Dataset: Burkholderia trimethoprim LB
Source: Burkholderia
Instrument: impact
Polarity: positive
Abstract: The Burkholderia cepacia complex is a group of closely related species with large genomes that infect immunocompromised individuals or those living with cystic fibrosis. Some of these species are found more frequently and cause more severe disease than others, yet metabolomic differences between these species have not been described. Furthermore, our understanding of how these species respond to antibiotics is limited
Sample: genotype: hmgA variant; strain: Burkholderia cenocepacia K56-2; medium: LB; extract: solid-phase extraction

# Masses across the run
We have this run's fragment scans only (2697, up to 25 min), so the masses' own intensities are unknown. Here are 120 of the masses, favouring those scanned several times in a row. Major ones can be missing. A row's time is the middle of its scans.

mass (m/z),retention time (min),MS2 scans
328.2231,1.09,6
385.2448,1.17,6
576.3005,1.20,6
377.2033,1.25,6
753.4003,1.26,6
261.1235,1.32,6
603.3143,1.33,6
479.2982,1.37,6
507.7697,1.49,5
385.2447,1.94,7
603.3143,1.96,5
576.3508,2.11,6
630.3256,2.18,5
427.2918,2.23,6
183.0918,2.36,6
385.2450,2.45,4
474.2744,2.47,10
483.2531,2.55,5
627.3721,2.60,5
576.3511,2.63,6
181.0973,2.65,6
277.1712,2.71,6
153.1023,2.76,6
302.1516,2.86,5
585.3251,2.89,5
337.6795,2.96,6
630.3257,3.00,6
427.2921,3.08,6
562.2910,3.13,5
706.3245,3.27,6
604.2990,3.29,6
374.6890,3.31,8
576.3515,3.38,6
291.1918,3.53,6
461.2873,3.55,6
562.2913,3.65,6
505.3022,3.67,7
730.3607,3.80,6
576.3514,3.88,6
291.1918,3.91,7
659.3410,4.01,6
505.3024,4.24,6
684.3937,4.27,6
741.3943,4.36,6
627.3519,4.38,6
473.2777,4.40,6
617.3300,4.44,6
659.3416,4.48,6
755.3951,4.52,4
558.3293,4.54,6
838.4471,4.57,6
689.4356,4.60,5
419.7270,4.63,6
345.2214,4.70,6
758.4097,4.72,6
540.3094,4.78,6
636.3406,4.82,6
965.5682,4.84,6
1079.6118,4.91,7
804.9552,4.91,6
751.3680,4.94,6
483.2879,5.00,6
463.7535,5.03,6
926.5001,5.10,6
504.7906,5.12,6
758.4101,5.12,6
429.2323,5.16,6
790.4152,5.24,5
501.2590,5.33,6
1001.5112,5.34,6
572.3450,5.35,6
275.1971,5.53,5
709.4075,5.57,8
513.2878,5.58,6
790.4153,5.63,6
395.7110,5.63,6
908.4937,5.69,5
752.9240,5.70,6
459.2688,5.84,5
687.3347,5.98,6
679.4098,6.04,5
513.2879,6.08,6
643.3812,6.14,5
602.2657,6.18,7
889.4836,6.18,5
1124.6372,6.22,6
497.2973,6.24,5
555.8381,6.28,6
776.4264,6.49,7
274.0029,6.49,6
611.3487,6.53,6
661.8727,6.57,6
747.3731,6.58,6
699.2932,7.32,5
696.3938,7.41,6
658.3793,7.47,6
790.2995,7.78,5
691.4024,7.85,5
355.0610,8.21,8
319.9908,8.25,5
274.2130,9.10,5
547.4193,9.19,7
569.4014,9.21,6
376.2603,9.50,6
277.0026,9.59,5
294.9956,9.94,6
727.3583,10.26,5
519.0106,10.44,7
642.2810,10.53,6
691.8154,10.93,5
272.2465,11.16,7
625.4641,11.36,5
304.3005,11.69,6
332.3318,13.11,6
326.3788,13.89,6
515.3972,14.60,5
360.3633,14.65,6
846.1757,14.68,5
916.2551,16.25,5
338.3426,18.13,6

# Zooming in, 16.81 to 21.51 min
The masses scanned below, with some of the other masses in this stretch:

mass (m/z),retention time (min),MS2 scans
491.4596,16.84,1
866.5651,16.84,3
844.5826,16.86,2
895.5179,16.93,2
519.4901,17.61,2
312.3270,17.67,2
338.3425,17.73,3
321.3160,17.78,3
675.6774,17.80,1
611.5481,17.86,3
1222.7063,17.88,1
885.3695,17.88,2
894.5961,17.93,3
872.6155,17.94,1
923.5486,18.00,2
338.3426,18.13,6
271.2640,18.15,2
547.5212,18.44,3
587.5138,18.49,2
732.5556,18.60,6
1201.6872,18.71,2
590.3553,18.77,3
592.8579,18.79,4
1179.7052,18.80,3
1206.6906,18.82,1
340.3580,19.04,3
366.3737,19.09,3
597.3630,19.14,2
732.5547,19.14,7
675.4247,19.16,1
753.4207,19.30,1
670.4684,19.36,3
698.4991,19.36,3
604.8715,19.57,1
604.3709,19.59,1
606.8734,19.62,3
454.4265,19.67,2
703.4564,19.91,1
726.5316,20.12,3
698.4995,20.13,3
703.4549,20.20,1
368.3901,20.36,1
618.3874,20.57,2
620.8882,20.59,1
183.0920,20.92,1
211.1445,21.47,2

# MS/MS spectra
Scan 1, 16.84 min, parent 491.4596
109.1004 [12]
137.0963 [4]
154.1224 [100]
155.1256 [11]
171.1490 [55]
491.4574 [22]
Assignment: Low-mass fragments fit 171.1490 C9H19N2O+, 154.1224 C9H16NO+. Tentative formulas, best first: C31H59N2O2+, score 0.19. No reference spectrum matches.

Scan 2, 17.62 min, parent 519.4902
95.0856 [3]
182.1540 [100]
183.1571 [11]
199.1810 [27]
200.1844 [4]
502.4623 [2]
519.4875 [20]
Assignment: Ion formula probably C33H63N2O2+.
Fragment ions: m/z 519.4875 precursor; m/z 199.1810 C11H23N2O+; m/z 182.1540 C11H20NO+

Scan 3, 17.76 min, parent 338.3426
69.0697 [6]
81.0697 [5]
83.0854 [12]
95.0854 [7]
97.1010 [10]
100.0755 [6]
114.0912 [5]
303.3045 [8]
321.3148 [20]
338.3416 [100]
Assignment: C22H43NO, seen as [M+H]+: FA 22:1 amide.
Fragment ions: m/z 338.3416 precursor; m/z 321.3148 C22H41O+; m/z 303.3045 C22H39+; m/z 114.0912 C6H12NO+; m/z 100.0755 C5H10NO+; m/z 97.1010 C7H13+; m/z 95.0854 C7H11+; m/z 83.0854 C6H11+; m/z 81.0697 C6H9+

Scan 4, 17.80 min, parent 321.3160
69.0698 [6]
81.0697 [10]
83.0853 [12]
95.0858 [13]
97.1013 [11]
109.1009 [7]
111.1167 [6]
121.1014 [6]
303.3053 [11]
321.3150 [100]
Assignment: Elutes with scan 3, and the two masses fit one molecule, C22H43NO, as [M+H]+ there and [M+H-NH3]+ here. So this ion is probably C22H41O+.
Fragment ions: m/z 321.3150 precursor; m/z 303.3053 C22H39+; m/z 121.1014 C9H13+; m/z 111.1167 C8H15+; m/z 109.1009 C8H13+; m/z 97.1013 C7H13+; m/z 95.0858 C7H11+; m/z 83.0853 C6H11+; m/z 81.0697 C6H9+; m/z 69.0698 C5H9+

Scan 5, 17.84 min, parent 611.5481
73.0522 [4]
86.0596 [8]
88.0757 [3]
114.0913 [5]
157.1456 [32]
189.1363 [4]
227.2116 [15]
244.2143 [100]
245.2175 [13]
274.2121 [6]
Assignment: Low-mass fragments fit 114.0913 C6H12NO+, 86.0596 C4H8NO+. No formula scored well. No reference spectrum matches.

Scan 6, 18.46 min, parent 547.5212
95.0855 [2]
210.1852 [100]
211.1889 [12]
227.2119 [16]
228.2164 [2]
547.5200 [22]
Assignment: Level 4: C35H67N2O2+.
Fragment ions: m/z 547.5200 precursor; m/z 227.2119 C13H27N2O+; m/z 210.1852 C13H24NO+

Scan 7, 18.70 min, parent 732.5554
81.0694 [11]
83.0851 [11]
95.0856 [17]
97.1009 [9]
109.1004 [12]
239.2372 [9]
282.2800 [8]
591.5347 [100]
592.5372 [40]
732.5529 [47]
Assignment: Level 3: PE 35:1 | C40H78NO8P | [M+H]+.
Fragment ions: m/z 732.5529 precursor; m/z 591.5347 C38H71O4+; m/z 282.2800 C18H36NO+; m/z 239.2372 C16H31O+; m/z 109.1004 C8H13+; m/z 97.1009 C7H13+; m/z 95.0856 C7H11+; m/z 83.0851 C6H11+; m/z 81.0694 C6H9+

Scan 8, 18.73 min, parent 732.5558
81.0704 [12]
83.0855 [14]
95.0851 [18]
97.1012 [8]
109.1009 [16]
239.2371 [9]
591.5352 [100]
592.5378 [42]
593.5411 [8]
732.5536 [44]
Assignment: PE 35:1, C40H78NO8P, [M+H]+; phosphatidylethanolamine by its class-specific fragments.
Fragment ions: m/z 732.5536 precursor; m/z 591.5352 C38H71O4+; m/z 239.2371 C16H31O+; m/z 109.1009 C8H13+; m/z 97.1012 C7H13+; m/z 95.0851 C7H11+; m/z 83.0855 C6H11+; m/z 81.0704 C6H9+

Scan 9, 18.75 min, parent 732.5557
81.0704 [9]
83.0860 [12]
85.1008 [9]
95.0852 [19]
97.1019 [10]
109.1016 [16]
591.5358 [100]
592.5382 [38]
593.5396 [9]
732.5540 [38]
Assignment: Lipid: PE 35:1 (C40H78NO8P, [M+H]+). Sum composition; the individual chains are not resolved.
Fragment ions: m/z 732.5540 precursor; m/z 591.5358 C38H71O4+; m/z 109.1016 C8H13+; m/z 97.1019 C7H13+; m/z 95.0852 C7H11+; m/z 85.1008 C6H13+; m/z 83.0860 C6H11+; m/z 81.0704 C6H9+

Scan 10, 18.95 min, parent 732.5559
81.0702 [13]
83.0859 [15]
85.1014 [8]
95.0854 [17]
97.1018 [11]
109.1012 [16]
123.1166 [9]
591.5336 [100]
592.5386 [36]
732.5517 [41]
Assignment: PE 35:1, C40H78NO8P, [M+H]+; phosphatidylethanolamine by its class-specific fragments. Only the total of carbons and double bonds is known.
Fragment ions: m/z 732.5517 precursor; m/z 591.5336 C38H71O4+; m/z 123.1166 C9H15+; m/z 109.1012 C8H13+; m/z 97.1018 C7H13+; m/z 95.0854 C7H11+; m/z 85.1014 C6H13+; m/z 83.0859 C6H11+; m/z 81.0702 C6H9+

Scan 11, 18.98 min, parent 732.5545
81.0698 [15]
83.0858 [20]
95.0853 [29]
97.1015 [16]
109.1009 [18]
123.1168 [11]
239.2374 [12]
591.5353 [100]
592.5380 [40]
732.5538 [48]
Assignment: PE 35:1, C40H78NO8P, [M+H]+; phosphatidylethanolamine by its class-specific fragments. Sum composition; the individual chains are not resolved.
Fragment ions: m/z 732.5538 precursor; m/z 591.5353 C38H71O4+; m/z 239.2374 C16H31O+; m/z 123.1168 C9H15+; m/z 109.1009 C8H13+; m/z 97.1015 C7H13+; m/z 95.0853 C7H11+; m/z 83.0858 C6H11+; m/z 81.0698 C6H9+

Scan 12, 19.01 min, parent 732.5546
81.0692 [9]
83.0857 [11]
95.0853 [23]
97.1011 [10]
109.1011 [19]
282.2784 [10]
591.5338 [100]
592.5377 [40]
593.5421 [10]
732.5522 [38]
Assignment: phosphatidylethanolamine; PE 35:1; C40H78NO8P; [M+H]+. Only the total of carbons and double bonds is known.
Fragment ions: m/z 732.5522 precursor; m/z 591.5338 C38H71O4+; m/z 282.2784 C18H36NO+; m/z 109.1011 C8H13+; m/z 97.1011 C7H13+; m/z 95.0853 C7H11+; m/z 83.0857 C6H11+; m/z 81.0692 C6H9+

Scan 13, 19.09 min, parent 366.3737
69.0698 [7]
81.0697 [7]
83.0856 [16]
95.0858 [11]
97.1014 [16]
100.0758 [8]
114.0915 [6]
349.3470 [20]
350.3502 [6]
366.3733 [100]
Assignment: Composition C24H48NO+; not identified further.
Fragment ions: m/z 366.3733 precursor; m/z 349.3470 C24H45O+; m/z 114.0915 C6H12NO+; m/z 100.0758 C5H10NO+; m/z 97.1014 C7H13+; m/z 95.0858 C7H11+; m/z 83.0856 C6H11+; m/z 81.0697 C6H9+; m/z 69.0698 C5H9+

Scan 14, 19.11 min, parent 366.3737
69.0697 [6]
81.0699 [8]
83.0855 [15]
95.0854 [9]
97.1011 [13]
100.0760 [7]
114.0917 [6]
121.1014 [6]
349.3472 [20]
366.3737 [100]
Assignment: Composition C24H48NO+; not identified further.
Fragment ions: m/z 366.3737 precursor; m/z 349.3472 C24H45O+; m/z 121.1014 C9H13+; m/z 114.0917 C6H12NO+; m/z 100.0760 C5H10NO+; m/z 97.1011 C7H13+; m/z 95.0854 C7H11+; m/z 83.0855 C6H11+; m/z 81.0699 C6H9+; m/z 69.0697 C5H9+

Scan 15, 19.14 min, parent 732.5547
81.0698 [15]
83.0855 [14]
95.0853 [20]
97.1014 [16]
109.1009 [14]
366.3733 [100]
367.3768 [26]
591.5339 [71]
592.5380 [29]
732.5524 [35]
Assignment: Lipid: PE 35:1 (C40H78NO8P, [M+H]+).
Fragment ions: m/z 732.5524 precursor; m/z 591.5339 C38H71O4+; m/z 366.3733 C24H48NO+; m/z 109.1009 C8H13+; m/z 97.1014 C7H13+; m/z 95.0853 C7H11+; m/z 83.0855 C6H11+; m/z 81.0698 C6H9+

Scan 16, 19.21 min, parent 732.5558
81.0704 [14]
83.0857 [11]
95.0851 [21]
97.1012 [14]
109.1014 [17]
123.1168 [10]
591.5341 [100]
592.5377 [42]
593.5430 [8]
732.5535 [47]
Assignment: phosphatidylethanolamine; PE 35:1; C40H78NO8P; [M+H]+. Sum composition; the individual chains are not resolved.
Fragment ions: m/z 732.5535 precursor; m/z 591.5341 C38H71O4+; m/z 123.1168 C9H15+; m/z 109.1014 C8H13+; m/z 97.1012 C7H13+; m/z 95.0851 C7H11+; m/z 83.0857 C6H11+; m/z 81.0704 C6H9+

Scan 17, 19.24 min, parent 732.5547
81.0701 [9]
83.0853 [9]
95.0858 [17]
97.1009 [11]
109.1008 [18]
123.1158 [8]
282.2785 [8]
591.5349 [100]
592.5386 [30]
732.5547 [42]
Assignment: Fragments are those of a phosphatidylethanolamine. Mass fits PE 35:1, C40H78NO8P, as [M+H]+.
Fragment ions: m/z 732.5547 precursor; m/z 591.5349 C38H71O4+; m/z 282.2785 C18H36NO+; m/z 123.1158 C9H15+; m/z 109.1008 C8H13+; m/z 97.1009 C7H13+; m/z 95.0858 C7H11+; m/z 83.0853 C6H11+; m/z 81.0701 C6H9+

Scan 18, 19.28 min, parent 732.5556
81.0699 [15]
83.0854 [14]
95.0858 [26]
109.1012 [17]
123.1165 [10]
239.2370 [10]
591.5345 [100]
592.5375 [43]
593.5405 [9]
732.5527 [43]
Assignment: PE 35:1, C40H78NO8P, [M+H]+; phosphatidylethanolamine by its class-specific fragments. Only the total of carbons and double bonds is known.
Fragment ions: m/z 732.5527 precursor; m/z 591.5345 C38H71O4+; m/z 239.2370 C16H31O+; m/z 123.1165 C9H15+; m/z 109.1012 C8H13+; m/z 95.0858 C7H11+; m/z 83.0854 C6H11+; m/z 81.0699 C6H9+

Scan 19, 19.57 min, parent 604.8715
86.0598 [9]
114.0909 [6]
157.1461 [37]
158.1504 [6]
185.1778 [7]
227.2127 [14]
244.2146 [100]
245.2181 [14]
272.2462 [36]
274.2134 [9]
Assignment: Low-mass fragments fit 114.0909 C6H12NO+, 86.0598 C4H8NO+. No formula scored well. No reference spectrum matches.

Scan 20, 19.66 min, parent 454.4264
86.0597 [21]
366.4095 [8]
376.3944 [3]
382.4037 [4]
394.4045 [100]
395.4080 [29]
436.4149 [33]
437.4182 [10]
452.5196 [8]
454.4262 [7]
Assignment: C28H56NO3+; most likely C28H55NO3 as [M+H]+. No structure assigned.
Fragment ions: m/z 454.4262 precursor; m/z 436.4149 C28H54NO2+; m/z 394.4045 C26H52NO+; m/z 366.4095 C25H52N+; m/z 86.0597 C4H8NO+
Structure candidates for C28H55NO3 [M+H]+, most likely first: CCCCCCCCCCCCCCCCCCCCCCCC(=O)C(CO)NC(C)=O (in silico) (0.12); other (0.88)

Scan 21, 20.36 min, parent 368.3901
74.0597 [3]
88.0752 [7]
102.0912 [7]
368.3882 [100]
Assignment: C24H50NO+; most likely C24H49NO as [M+H]+. No structure assigned.
Fragment ions: m/z 368.3882 precursor; m/z 102.0912 C5H12NO+; m/z 88.0752 C4H10NO+; m/z 74.0597 C3H8NO+
Structure candidates for C24H49NO [M+H]+, most likely first: tetracosanamide, CCCCCCCCCCCCCCCCCCCCCCCC(N)=O (0.46); other (0.54)

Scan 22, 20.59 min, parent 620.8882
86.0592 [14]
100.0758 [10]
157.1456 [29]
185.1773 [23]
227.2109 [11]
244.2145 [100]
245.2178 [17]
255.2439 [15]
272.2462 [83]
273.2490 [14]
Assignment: Low-mass fragments fit 100.0758 C5H10NO+. No formula scored well. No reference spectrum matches.

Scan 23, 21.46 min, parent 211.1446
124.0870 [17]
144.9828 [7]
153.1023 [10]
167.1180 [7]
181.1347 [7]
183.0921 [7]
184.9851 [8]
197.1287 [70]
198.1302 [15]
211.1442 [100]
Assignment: C11H19N2O2+; most likely C11H18N2O2 as [M+H]+. No structure assigned.
Fragment ions: m/z 211.1442 precursor; m/z 197.1287 C10H17N2O2+; m/z 167.1180 C9H15N2O+; m/z 153.1023 C8H13N2O+

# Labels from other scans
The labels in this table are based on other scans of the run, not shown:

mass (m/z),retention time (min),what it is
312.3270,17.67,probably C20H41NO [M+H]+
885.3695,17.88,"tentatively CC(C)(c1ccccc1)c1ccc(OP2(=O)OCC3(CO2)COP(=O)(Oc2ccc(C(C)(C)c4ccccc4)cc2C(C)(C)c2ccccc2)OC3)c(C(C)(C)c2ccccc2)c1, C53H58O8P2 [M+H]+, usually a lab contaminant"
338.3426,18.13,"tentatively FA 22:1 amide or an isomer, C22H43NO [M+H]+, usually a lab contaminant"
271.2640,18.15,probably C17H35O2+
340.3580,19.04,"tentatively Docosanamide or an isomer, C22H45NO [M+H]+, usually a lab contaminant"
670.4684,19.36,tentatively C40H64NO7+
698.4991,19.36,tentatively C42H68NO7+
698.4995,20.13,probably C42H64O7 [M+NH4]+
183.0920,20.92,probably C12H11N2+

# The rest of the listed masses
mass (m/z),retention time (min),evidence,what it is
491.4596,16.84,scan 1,unknown
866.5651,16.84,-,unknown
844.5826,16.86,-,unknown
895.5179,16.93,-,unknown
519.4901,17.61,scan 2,tentatively C33H63N2O2+
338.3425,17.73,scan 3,"putatively FA 22:1 amide, C22H43NO [M+H]+, usually a lab contaminant"
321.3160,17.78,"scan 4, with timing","probably [M+H-NH3]+ of the molecule that gives 338.3425 (putatively FA 22:1 amide), usually a lab contaminant"
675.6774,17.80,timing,"probably [2M+H]+ of the molecule that gives 338.3425 (putatively FA 22:1 amide), usually a lab contaminant"
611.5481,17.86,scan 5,unknown
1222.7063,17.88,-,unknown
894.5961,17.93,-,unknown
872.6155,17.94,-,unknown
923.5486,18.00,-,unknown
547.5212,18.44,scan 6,C35H67N2O2+
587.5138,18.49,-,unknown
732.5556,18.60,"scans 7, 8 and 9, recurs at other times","PE 35:1, C40H78NO8P [M+H]+ (perhaps background, or a peak's tail)"
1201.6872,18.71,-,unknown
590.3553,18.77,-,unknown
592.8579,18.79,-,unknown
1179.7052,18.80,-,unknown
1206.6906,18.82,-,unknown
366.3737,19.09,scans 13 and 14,C24H48NO+
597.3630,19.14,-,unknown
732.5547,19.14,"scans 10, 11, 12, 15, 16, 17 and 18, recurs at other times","PE 35:1, C40H78NO8P [M+H]+ (perhaps background, or a peak's tail)"
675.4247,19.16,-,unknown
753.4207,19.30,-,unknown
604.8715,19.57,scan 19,unknown
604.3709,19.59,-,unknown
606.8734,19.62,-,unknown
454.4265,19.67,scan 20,probably C28H55NO3 [M+H]+
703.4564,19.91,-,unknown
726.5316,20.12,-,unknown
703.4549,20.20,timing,probably [M+Na]+ of the molecule that gives 698.4995 (C42H64O7)
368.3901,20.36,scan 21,probably C24H49NO [M+H]+
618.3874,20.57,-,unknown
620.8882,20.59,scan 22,unknown
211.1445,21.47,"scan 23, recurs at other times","probably C11H18N2O2 [M+H]+ (perhaps background, or a peak's tail)"

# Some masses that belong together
- At 17.73 min, 3 masses probably come from one molecule, putatively FA 22:1 amide (C22H43NO), usually a lab contaminant: 338.3425 [M+H]+, 675.6774 [2M+H]+ and 321.3160 [M+H-NH3]+.
- At 20.13 min, 2 masses probably come from one molecule, C42H64O7: 698.4995 [M+NH4]+ and 703.4549 [M+Na]+.